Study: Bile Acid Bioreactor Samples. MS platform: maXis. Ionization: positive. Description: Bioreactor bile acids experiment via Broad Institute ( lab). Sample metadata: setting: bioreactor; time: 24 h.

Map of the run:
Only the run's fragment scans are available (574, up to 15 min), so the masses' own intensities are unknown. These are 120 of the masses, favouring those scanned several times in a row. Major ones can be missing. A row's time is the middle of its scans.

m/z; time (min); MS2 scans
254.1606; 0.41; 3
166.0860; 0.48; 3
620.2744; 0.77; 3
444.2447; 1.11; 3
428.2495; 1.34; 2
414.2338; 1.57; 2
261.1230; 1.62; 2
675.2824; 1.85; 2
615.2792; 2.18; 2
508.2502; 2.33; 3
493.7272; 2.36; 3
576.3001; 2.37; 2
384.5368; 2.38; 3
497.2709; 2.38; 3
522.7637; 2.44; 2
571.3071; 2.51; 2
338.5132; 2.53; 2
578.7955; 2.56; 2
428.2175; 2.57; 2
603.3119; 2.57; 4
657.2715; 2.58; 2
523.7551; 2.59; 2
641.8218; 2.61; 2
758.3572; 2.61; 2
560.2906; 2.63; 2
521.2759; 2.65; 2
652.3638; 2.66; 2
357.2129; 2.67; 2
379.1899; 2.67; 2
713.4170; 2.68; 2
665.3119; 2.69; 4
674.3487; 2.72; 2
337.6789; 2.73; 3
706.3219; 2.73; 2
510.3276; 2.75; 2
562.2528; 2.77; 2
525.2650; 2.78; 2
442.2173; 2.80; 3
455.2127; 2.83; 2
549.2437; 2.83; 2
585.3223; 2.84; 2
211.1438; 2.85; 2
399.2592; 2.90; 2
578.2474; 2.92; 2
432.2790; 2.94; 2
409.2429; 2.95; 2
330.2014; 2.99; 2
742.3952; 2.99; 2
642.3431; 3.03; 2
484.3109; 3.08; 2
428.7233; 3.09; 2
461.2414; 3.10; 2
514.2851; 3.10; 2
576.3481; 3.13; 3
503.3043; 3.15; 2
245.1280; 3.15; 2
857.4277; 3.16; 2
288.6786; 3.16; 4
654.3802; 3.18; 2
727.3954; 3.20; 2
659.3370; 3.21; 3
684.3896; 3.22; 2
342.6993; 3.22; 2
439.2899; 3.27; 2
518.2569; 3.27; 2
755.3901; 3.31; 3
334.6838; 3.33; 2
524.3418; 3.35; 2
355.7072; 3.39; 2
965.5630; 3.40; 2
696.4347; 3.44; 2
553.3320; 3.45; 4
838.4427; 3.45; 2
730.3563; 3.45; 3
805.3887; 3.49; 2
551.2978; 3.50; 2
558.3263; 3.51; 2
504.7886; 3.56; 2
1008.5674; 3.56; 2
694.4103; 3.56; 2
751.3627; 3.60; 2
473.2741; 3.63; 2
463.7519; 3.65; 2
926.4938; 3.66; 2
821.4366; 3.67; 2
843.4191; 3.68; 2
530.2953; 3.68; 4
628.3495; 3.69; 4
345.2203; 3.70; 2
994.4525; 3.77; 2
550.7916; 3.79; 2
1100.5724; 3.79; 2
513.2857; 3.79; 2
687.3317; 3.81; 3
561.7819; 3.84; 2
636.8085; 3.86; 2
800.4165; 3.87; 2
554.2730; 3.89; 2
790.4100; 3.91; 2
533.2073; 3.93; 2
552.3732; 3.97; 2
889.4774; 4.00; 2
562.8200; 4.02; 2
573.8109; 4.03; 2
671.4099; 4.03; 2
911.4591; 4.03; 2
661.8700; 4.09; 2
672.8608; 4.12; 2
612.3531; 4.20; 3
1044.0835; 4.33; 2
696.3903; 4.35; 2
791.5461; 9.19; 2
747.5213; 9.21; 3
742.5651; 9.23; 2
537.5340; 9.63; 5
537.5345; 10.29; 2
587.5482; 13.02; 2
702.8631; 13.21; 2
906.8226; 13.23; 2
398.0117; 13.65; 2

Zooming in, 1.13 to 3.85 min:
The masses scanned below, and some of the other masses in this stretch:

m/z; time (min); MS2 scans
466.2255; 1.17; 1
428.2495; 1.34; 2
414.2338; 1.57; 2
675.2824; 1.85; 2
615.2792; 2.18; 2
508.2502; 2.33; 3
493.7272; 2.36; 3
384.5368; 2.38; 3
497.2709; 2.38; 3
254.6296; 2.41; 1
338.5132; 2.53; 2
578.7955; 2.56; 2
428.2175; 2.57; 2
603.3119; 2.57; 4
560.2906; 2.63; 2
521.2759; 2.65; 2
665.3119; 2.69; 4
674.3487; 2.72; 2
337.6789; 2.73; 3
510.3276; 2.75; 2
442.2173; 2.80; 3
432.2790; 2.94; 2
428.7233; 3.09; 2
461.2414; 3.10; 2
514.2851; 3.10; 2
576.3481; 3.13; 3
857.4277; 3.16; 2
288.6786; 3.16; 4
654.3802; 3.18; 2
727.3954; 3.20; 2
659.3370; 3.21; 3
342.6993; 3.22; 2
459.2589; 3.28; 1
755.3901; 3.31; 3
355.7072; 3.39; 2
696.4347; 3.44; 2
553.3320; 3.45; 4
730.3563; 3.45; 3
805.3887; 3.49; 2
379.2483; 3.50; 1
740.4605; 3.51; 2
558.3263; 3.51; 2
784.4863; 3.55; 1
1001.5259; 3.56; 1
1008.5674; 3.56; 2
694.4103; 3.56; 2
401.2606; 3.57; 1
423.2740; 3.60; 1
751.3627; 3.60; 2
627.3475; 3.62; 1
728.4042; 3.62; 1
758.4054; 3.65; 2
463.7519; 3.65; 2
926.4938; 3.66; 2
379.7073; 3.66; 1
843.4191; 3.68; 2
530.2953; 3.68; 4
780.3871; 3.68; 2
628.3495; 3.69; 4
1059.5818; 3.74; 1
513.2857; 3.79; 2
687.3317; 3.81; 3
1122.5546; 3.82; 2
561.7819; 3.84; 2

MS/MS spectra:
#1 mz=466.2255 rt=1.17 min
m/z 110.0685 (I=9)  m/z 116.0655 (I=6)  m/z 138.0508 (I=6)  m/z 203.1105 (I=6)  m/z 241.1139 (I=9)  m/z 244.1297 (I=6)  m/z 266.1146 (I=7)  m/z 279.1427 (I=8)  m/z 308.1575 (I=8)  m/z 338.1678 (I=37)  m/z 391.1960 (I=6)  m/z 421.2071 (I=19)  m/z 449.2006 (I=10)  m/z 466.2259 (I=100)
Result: C19H33N5NaO7+; most likely C19H33N5O7 as [M+Na]+. No structure assigned. This ion alone may not settle the call. Estimated probability 0.71.
Peak formulas, by exact mass:
m/z 110.0685 C3H9N3Na+
m/z 203.1105 C5H16N4NaO3+
m/z 391.1960 C17H28N4NaO5+
m/z 421.2071 C18H30N4NaO6+
m/z 449.2006 C19H30N4NaO7+
m/z 466.2259 precursor

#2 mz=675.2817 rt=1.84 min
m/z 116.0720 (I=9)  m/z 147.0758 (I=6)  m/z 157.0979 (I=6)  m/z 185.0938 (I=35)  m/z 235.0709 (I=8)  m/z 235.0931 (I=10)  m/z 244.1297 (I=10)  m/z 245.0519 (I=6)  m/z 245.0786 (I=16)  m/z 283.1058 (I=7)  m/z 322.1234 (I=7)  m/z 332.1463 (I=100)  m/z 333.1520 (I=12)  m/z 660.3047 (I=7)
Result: C27H43N6O14+; most likely C27H42N6O14 as [M+H]+. No structure assigned. This scan alone may not settle the call. Estimated probability 0.92.
Peak formulas, by exact mass:
m/z 116.0720 C5H10NO2+
m/z 147.0758 C5H11N2O3+
m/z 157.0979 C7H13N2O2+
m/z 244.1297 C10H18N3O4+

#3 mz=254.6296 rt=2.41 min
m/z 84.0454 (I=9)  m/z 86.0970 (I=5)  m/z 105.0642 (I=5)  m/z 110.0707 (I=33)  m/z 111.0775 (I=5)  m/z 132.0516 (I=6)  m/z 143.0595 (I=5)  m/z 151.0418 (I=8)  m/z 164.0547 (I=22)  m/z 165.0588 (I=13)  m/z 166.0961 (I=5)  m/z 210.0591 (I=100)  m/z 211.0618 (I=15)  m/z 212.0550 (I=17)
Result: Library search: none. Formula: undetermined.

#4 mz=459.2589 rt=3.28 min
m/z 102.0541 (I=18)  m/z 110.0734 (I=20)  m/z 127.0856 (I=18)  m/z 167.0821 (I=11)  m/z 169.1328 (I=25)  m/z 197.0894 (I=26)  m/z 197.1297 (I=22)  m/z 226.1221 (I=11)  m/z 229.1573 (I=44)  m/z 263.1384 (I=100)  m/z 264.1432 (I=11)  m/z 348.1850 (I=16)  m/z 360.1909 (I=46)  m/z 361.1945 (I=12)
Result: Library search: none. Formula: undetermined. Fragments with one fitting formula: 102.0541 C4H8NO2+.

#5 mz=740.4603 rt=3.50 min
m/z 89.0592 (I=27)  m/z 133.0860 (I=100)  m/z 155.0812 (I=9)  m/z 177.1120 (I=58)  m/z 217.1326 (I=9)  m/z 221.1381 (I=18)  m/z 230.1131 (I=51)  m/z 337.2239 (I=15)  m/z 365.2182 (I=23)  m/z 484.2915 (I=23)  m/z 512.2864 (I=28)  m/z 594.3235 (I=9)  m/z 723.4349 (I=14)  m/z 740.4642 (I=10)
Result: Tentatively HO-PEG16-OH, OCCOCCOCCOCCOCCOCCOCCOCCOCCOCCOCCOCCOCCOCCOCCOCCO (C32H66O17, [M+NH4]+). Estimated probability 0.64.
Peak formulas, by exact mass:
m/z 89.0592 C4H9O2+
m/z 133.0860 C6H13O3+
m/z 177.1120 C8H17O4+
m/z 221.1381 C10H21O5+
m/z 337.2239 C16H33O7+
m/z 365.2182 C17H33O8+
m/z 723.4349 C32H67O17+
m/z 740.4642 precursor
Candidates for C32H66O17 [M+NH4]+, with the chance of each:
HO-PEG16-OH, OCCOCCOCCOCCOCCOCCOCCOCCOCCOCCOCCOCCOCCOCCOCCOCCO (0.64)
other (0.36)

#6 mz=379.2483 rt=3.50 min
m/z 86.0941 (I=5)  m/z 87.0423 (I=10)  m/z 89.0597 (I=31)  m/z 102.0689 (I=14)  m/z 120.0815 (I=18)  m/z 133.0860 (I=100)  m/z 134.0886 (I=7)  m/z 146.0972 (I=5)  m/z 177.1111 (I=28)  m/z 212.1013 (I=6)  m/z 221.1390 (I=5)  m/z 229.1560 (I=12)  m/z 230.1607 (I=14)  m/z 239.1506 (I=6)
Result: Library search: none. Formula: undetermined. Fragments with one fitting formula: 89.0597 C4H9O2+, 87.0423 C4H7O2+. Commonly read as 89.0597 (polyethylene glycol unit), though other structures fit.

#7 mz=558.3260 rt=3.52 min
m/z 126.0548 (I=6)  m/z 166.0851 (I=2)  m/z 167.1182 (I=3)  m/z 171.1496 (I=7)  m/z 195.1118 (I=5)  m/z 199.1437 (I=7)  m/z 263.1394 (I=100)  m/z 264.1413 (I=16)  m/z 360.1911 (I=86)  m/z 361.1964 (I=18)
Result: [M+H]+ of C29H43N5O6; probably CC(C)C(N)C(=O)NC(C(=O)N1CCCC1C(=O)N1CCCC1C(=O)NC(Cc1ccccc1)C(=O)O)C(C)C or a near isomer. Estimated probability 0.78.
Peak formulas, by exact mass:
m/z 126.0548 C6H8NO2+
m/z 171.1496 C9H19N2O+
m/z 195.1118 C10H15N2O2+
m/z 199.1437 C10H19N2O2+
m/z 263.1394 C14H19N2O3+

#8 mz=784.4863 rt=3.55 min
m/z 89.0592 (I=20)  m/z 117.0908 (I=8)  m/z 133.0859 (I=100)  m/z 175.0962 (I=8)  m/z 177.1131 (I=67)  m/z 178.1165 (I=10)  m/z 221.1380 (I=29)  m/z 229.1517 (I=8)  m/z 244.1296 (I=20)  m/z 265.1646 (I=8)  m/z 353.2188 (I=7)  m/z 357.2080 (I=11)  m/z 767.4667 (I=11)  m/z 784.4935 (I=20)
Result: C34H74NO18+; most likely C34H70O18 as [M+NH4]+. No structure assigned. Estimated probability 0.73. Likely class: Organooxygen compounds.
Peak formulas, by exact mass:
m/z 89.0592 C4H9O2+
m/z 117.0908 C6H13O2+
m/z 133.0859 C6H13O3+
m/z 175.0962 C8H15O4+
m/z 177.1131 C8H17O4+
m/z 221.1380 C10H21O5+
m/z 265.1646 C12H25O6+
m/z 353.2188 C16H33O8+
m/z 767.4667 C34H71O18+
m/z 784.4935 precursor

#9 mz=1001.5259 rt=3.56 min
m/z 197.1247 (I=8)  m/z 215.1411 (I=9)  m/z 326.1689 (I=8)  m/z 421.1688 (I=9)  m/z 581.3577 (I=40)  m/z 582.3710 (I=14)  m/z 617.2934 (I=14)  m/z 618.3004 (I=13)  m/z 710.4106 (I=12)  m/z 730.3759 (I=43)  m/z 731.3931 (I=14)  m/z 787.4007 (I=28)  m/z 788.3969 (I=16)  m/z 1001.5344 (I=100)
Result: C47H73N10O14+; most likely C47H72N10O14 as [M+H]+. No structure assigned. This scan alone may not settle the call. Estimated probability 0.75.
Candidates for C47H72N10O14 [M+H]+, with the chance of each:
CC(C)CC(NC(=O)C(NC(=O)C1CCCN1C(=O)C(CCC(=O)O)NC(=O)C(CCC(N)=O)NC(=O)C(N)Cc1ccc(O)cc1)C(C)C)C(=O)NCC(=O)N1CCCC1C(=O)NC(C(=O)O)C(C)C (0.31)
other (0.69)

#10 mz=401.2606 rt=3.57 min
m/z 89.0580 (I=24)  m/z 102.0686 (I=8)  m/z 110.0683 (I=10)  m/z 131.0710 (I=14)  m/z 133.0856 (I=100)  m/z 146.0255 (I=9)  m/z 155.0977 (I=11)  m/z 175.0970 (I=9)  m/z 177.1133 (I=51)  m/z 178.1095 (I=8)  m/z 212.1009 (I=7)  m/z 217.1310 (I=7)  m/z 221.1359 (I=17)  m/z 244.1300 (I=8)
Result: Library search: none. Formula: undetermined. Fragments with one fitting formula: 89.0580 C4H9O2+. Commonly read as 89.0580 (polyethylene glycol unit), though other structures fit.

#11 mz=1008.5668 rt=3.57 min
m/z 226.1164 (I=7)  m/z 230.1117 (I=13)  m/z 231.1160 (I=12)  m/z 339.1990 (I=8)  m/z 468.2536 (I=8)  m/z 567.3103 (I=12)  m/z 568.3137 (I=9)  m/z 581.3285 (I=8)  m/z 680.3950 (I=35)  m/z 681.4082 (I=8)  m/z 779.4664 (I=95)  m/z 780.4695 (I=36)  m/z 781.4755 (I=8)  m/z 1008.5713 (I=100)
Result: Tentatively CCC(C)C(NC(=O)C(CCC(=O)O)NC(=O)C(CC(C)C)NC(=O)C(CCC(N)=O)NC(=O)C1CCCN1C(=O)C(N)C(C)C)C(=O)NC(C(=O)N1CCCC1C(=O)NC(CC(N)=O)C(=O)O)C(C)C or a related isomer (C46H77N11O14, [M+H]+). Estimated probability 0.59.

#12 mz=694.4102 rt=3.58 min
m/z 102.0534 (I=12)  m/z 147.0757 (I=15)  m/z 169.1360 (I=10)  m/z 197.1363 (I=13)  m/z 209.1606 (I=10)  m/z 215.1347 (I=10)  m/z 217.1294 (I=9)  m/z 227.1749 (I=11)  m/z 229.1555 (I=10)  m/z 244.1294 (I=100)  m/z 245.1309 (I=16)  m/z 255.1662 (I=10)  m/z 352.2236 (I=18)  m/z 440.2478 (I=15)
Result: C33H56N7O9+; most likely C33H55N7O9 as [M+H]+. No structure assigned. This scan alone may not settle the call. Estimated probability 0.71.
Peak formulas, by exact mass:
m/z 147.0757 C5H11N2O3+
m/z 209.1606 C7H21N4O3+
m/z 217.1294 C8H17N4O3+
m/z 227.1749 C12H23N2O2+
m/z 229.1555 C11H21N2O3+
m/z 255.1662 C8H23N4O5+

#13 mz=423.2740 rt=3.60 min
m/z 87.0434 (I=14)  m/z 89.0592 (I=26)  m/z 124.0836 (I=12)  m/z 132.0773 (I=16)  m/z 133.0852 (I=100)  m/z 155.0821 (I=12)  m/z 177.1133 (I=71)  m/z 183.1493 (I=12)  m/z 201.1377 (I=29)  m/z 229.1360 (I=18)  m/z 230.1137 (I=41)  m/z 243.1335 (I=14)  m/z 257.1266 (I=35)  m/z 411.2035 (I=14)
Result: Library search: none. Formula: undetermined. Fragments with one fitting formula: 89.0592 C4H9O2+, 87.0434 C4H7O2+. Commonly read as 89.0592 (polyethylene glycol unit), though other structures fit.

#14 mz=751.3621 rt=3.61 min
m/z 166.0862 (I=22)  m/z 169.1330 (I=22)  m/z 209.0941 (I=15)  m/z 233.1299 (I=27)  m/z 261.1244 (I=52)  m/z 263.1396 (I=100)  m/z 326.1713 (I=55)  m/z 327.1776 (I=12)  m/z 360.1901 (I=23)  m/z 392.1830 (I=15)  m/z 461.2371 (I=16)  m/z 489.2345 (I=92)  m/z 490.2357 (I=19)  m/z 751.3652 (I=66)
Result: [M+H]+ of C38H50N6O10; probably CC(C)C(NC(=O)C1CCCN1C(=O)C(N)Cc1ccc(O)cc1)C(=O)NC(CCC(=O)O)C(=O)N1CCCC1C(=O)NC(Cc1ccccc1)C(=O)O or a near isomer. Estimated probability 0.76. Likely class: Carboxylic acids and derivatives.
Peak formulas, by exact mass:
m/z 166.0862 C9H12NO2+
m/z 169.1330 C9H17N2O+
m/z 263.1396 C14H19N2O3+
m/z 751.3652 precursor

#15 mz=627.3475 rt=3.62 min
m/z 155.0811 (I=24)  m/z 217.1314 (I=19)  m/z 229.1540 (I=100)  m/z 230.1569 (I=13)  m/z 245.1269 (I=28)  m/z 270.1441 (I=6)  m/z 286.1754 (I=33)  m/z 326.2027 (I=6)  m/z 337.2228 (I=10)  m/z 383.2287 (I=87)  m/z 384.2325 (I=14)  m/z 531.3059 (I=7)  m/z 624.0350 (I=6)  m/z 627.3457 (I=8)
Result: Tentatively Isoleucine, L-prolyl-phenylalanyl-prolylglycyl-prolyl-, CCC(C)C(NC(=O)C1CCCN1C(=O)CNC(=O)C1CCCN1C(=O)C(Cc1ccccc1)NC(=O)C1CCCN1)C(=O)O or a related isomer (C32H46N6O7, [M+H]+). Estimated probability 0.70. Likely class: Polypeptides.
Peak formulas, by exact mass:
m/z 155.0811 C7H11N2O2+
m/z 229.1540 C11H21N2O3+
m/z 270.1441 C12H20N3O4+
m/z 326.2027 C11H28N5O6+
m/z 627.3457 precursor

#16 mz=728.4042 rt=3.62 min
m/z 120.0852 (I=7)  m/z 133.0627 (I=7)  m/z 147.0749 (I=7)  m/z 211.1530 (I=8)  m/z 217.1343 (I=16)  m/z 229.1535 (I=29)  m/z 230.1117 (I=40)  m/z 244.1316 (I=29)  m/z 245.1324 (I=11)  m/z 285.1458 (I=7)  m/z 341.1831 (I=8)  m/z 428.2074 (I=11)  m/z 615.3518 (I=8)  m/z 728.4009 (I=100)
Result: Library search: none. Formula: undetermined. Fragments with one fitting formula: 147.0749 C5H11N2O3+.

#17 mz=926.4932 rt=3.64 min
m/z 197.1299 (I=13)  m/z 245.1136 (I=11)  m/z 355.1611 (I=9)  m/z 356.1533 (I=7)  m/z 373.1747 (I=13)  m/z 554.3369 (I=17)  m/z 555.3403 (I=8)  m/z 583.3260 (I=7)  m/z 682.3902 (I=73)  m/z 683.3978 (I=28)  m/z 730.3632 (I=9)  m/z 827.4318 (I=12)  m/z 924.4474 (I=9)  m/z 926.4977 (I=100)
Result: C45H68N9O12+; most likely C45H67N9O12 as [M+H]+. No structure assigned. This scan alone may not settle the call. Estimated probability 0.71.
Peak formulas, by exact mass:
m/z 197.1299 C10H17N2O2+
m/z 827.4318 C40H59N8O11+
m/z 926.4977 precursor

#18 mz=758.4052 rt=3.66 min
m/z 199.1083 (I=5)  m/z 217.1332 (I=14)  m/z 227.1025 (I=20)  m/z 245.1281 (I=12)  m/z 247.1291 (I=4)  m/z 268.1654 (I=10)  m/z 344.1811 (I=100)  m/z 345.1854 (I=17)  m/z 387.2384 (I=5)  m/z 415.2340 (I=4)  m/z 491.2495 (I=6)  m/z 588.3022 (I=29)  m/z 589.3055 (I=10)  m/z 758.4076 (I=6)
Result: C37H56N7O10+; most likely C37H55N7O10 as [M+H]+. No structure assigned. Estimated probability 0.88. Likely class: Carboxylic acids and derivatives.
Peak formulas, by exact mass:
m/z 199.1083 C9H15N2O3+
m/z 217.1332 C13H17N2O+
m/z 245.1281 C14H17N2O2+
m/z 268.1654 C13H22N3O3+
m/z 758.4076 precursor
Candidates for C37H55N7O10 [M+H]+, with the chance of each:
CC(NC(=O)C(N)C(C)C)C(=O)N1CCCC1C(=O)NC(Cc1ccccc1)C(=O)N1CCCC1C(=O)NC(CCC(=O)O)C(=O)NC(C(=O)O)C(C)C (in silico) (0.22)
other (0.78)

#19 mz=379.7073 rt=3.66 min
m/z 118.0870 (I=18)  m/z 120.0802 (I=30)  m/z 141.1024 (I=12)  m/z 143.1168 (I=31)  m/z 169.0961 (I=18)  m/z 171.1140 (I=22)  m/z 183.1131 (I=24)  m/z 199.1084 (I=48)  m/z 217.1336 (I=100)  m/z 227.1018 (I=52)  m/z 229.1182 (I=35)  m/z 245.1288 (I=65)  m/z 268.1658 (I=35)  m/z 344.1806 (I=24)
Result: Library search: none. Formula: undetermined. Fragments with one fitting formula: 118.0870 C5H12NO2+.

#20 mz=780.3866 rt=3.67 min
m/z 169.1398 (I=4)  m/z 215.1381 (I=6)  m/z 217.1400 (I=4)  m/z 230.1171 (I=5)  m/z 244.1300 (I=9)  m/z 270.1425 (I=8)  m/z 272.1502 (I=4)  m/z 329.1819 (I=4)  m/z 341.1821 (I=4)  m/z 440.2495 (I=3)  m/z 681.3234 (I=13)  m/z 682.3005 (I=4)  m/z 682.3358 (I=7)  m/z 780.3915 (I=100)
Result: Comes out with scan 18, and together they fit one molecule, C37H55N7O10, as [M+H]+ there and [M+Na]+ here. That would make the ion C37H55N7NaO10+.

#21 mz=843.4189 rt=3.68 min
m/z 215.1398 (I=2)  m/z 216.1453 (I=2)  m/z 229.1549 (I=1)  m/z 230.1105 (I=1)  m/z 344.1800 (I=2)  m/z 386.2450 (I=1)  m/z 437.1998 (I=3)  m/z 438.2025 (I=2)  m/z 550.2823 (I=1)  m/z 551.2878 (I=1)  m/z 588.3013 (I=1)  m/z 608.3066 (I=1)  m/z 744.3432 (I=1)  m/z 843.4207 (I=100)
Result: C38H60N8NaO12+; most likely C38H60N8O12 as [M+Na]+. No structure assigned. This ion alone may not settle the call. Estimated probability 0.87.

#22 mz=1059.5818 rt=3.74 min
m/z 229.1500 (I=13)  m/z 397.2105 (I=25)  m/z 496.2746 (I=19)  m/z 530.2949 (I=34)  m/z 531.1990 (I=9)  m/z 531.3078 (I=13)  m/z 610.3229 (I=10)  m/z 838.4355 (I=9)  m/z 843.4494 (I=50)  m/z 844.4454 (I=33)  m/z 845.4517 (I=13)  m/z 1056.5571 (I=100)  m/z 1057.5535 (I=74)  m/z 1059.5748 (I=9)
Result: Tentative composition C54H79N10O12+. This ion alone may not settle the call.

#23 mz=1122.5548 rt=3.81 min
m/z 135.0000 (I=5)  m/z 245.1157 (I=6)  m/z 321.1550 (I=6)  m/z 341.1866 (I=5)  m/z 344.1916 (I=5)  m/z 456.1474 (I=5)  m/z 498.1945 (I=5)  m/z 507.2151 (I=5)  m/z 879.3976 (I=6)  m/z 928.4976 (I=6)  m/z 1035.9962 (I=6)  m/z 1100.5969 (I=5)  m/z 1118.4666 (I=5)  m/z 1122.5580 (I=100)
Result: Tentatively CCC(C)C(NC(=O)C1CCCN1C(=O)CNC(=O)C1CCCN1C(=O)C(Cc1ccccc1)NC(=O)C1CCCN1C(=O)C(Cc1ccc(O)cc1)NC(=O)C(N)C(C)C)C(=O)N1CCCC1C(=O)NC(CC(N)=O)C(=O)O or a related isomer (C55H77N11O13, [M+Na]+). Estimated probability 0.54. Likely class: Carboxylic acids and derivatives. This ion alone may not settle the call.

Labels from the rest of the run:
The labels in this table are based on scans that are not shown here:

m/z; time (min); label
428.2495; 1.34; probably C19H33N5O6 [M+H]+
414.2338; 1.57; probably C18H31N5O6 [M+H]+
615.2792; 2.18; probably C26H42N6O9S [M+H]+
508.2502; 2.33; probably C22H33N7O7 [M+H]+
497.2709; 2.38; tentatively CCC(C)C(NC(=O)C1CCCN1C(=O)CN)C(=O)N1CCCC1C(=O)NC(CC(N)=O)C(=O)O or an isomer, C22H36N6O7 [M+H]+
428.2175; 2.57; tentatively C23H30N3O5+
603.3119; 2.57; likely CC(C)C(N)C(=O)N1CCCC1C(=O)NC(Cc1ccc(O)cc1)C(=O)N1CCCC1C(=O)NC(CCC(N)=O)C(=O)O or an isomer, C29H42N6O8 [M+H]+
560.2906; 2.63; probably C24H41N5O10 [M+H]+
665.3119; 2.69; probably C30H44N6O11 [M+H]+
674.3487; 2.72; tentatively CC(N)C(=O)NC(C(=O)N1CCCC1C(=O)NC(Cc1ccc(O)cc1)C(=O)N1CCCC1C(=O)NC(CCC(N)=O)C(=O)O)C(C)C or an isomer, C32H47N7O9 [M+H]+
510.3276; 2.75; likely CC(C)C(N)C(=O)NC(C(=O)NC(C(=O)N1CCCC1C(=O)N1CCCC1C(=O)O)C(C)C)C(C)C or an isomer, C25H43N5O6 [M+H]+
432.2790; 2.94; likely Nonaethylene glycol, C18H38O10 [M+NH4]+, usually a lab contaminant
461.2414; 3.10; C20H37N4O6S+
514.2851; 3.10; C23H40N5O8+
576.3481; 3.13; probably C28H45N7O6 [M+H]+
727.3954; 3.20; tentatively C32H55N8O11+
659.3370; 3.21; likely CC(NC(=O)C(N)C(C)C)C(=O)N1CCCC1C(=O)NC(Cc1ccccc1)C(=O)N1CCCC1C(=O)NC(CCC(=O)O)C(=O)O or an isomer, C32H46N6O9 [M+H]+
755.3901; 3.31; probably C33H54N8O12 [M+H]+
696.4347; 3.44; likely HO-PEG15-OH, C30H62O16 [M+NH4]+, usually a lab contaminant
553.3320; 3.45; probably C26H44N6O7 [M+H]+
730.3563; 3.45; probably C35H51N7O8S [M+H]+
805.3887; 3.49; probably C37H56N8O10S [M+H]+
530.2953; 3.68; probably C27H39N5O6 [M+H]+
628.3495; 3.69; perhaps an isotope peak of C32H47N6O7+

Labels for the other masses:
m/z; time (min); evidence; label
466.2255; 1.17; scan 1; probably C19H33N5O7 [M+Na]+
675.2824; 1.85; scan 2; probably C27H42N6O14 [M+H]+
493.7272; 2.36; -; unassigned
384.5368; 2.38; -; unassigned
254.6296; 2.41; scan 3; unassigned
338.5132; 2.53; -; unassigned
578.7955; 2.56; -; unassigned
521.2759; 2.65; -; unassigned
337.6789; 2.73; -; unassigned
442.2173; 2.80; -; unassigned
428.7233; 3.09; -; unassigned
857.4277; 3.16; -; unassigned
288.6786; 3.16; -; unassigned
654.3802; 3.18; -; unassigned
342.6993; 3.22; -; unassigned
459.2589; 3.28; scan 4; unassigned
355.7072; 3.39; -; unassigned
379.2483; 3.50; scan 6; unassigned
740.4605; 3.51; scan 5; tentatively HO-PEG16-OH, C32H66O17 [M+NH4]+, usually a lab contaminant
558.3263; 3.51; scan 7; likely CC(C)C(N)C(=O)NC(C(=O)N1CCCC1C(=O)N1CCCC1C(=O)NC(Cc1ccccc1)C(=O)O)C(C)C or an isomer, C29H43N5O6 [M+H]+
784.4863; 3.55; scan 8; probably C34H70O18 [M+NH4]+
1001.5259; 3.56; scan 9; probably C47H72N10O14 [M+H]+
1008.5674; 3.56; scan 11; tentatively CCC(C)C(NC(=O)C(CCC(=O)O)NC(=O)C(CC(C)C)NC(=O)C(CCC(N)=O)NC(=O)C1CCCN1C(=O)C(N)C(C)C)C(=O)NC(C(=O)N1CCCC1C(=O)NC(CC(N)=O)C(=O)O)C(C)C or an isomer, C46H77N11O14 [M+H]+
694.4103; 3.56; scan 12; probably C33H55N7O9 [M+H]+
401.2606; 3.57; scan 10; unassigned
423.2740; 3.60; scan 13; unassigned
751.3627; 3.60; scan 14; likely CC(C)C(NC(=O)C1CCCN1C(=O)C(N)Cc1ccc(O)cc1)C(=O)NC(CCC(=O)O)C(=O)N1CCCC1C(=O)NC(Cc1ccccc1)C(=O)O or an isomer, C38H50N6O10 [M+H]+
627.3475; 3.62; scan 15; tentatively Isoleucine, L-prolyl-phenylalanyl-prolylglycyl-prolyl- or an isomer, C32H46N6O7 [M+H]+
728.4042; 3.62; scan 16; unassigned
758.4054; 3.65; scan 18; probably C37H55N7O10 [M+H]+
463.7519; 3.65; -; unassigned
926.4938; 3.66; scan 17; probably C45H67N9O12 [M+H]+
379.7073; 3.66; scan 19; unassigned
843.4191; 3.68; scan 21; probably C38H60N8O12 [M+Na]+
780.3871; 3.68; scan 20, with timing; probably [M+Na]+ of the molecule that gives 758.4054 (C37H55N7O10)
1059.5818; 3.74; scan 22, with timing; probably [2M+H]+ of the molecule that gives 530.2953 (C27H39N5O6)
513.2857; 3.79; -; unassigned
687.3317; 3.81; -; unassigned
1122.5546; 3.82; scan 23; tentatively CCC(C)C(NC(=O)C1CCCN1C(=O)CNC(=O)C1CCCN1C(=O)C(Cc1ccccc1)NC(=O)C1CCCN1C(=O)C(Cc1ccc(O)cc1)NC(=O)C(N)C(C)C)C(=O)N1CCCC1C(=O)NC(CC(N)=O)C(=O)O or an isomer, C55H77N11O13 [M+Na]+
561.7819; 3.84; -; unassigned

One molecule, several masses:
- At 3.65 min, 2 masses probably come from one molecule, C37H55N7O10: 758.4054 [M+H]+ and 780.3871 [M+Na]+.
- At 3.68 min, 2 masses probably come from one molecule, C27H39N5O6: 530.2953 [M+H]+ and 1059.5818 [2M+H]+.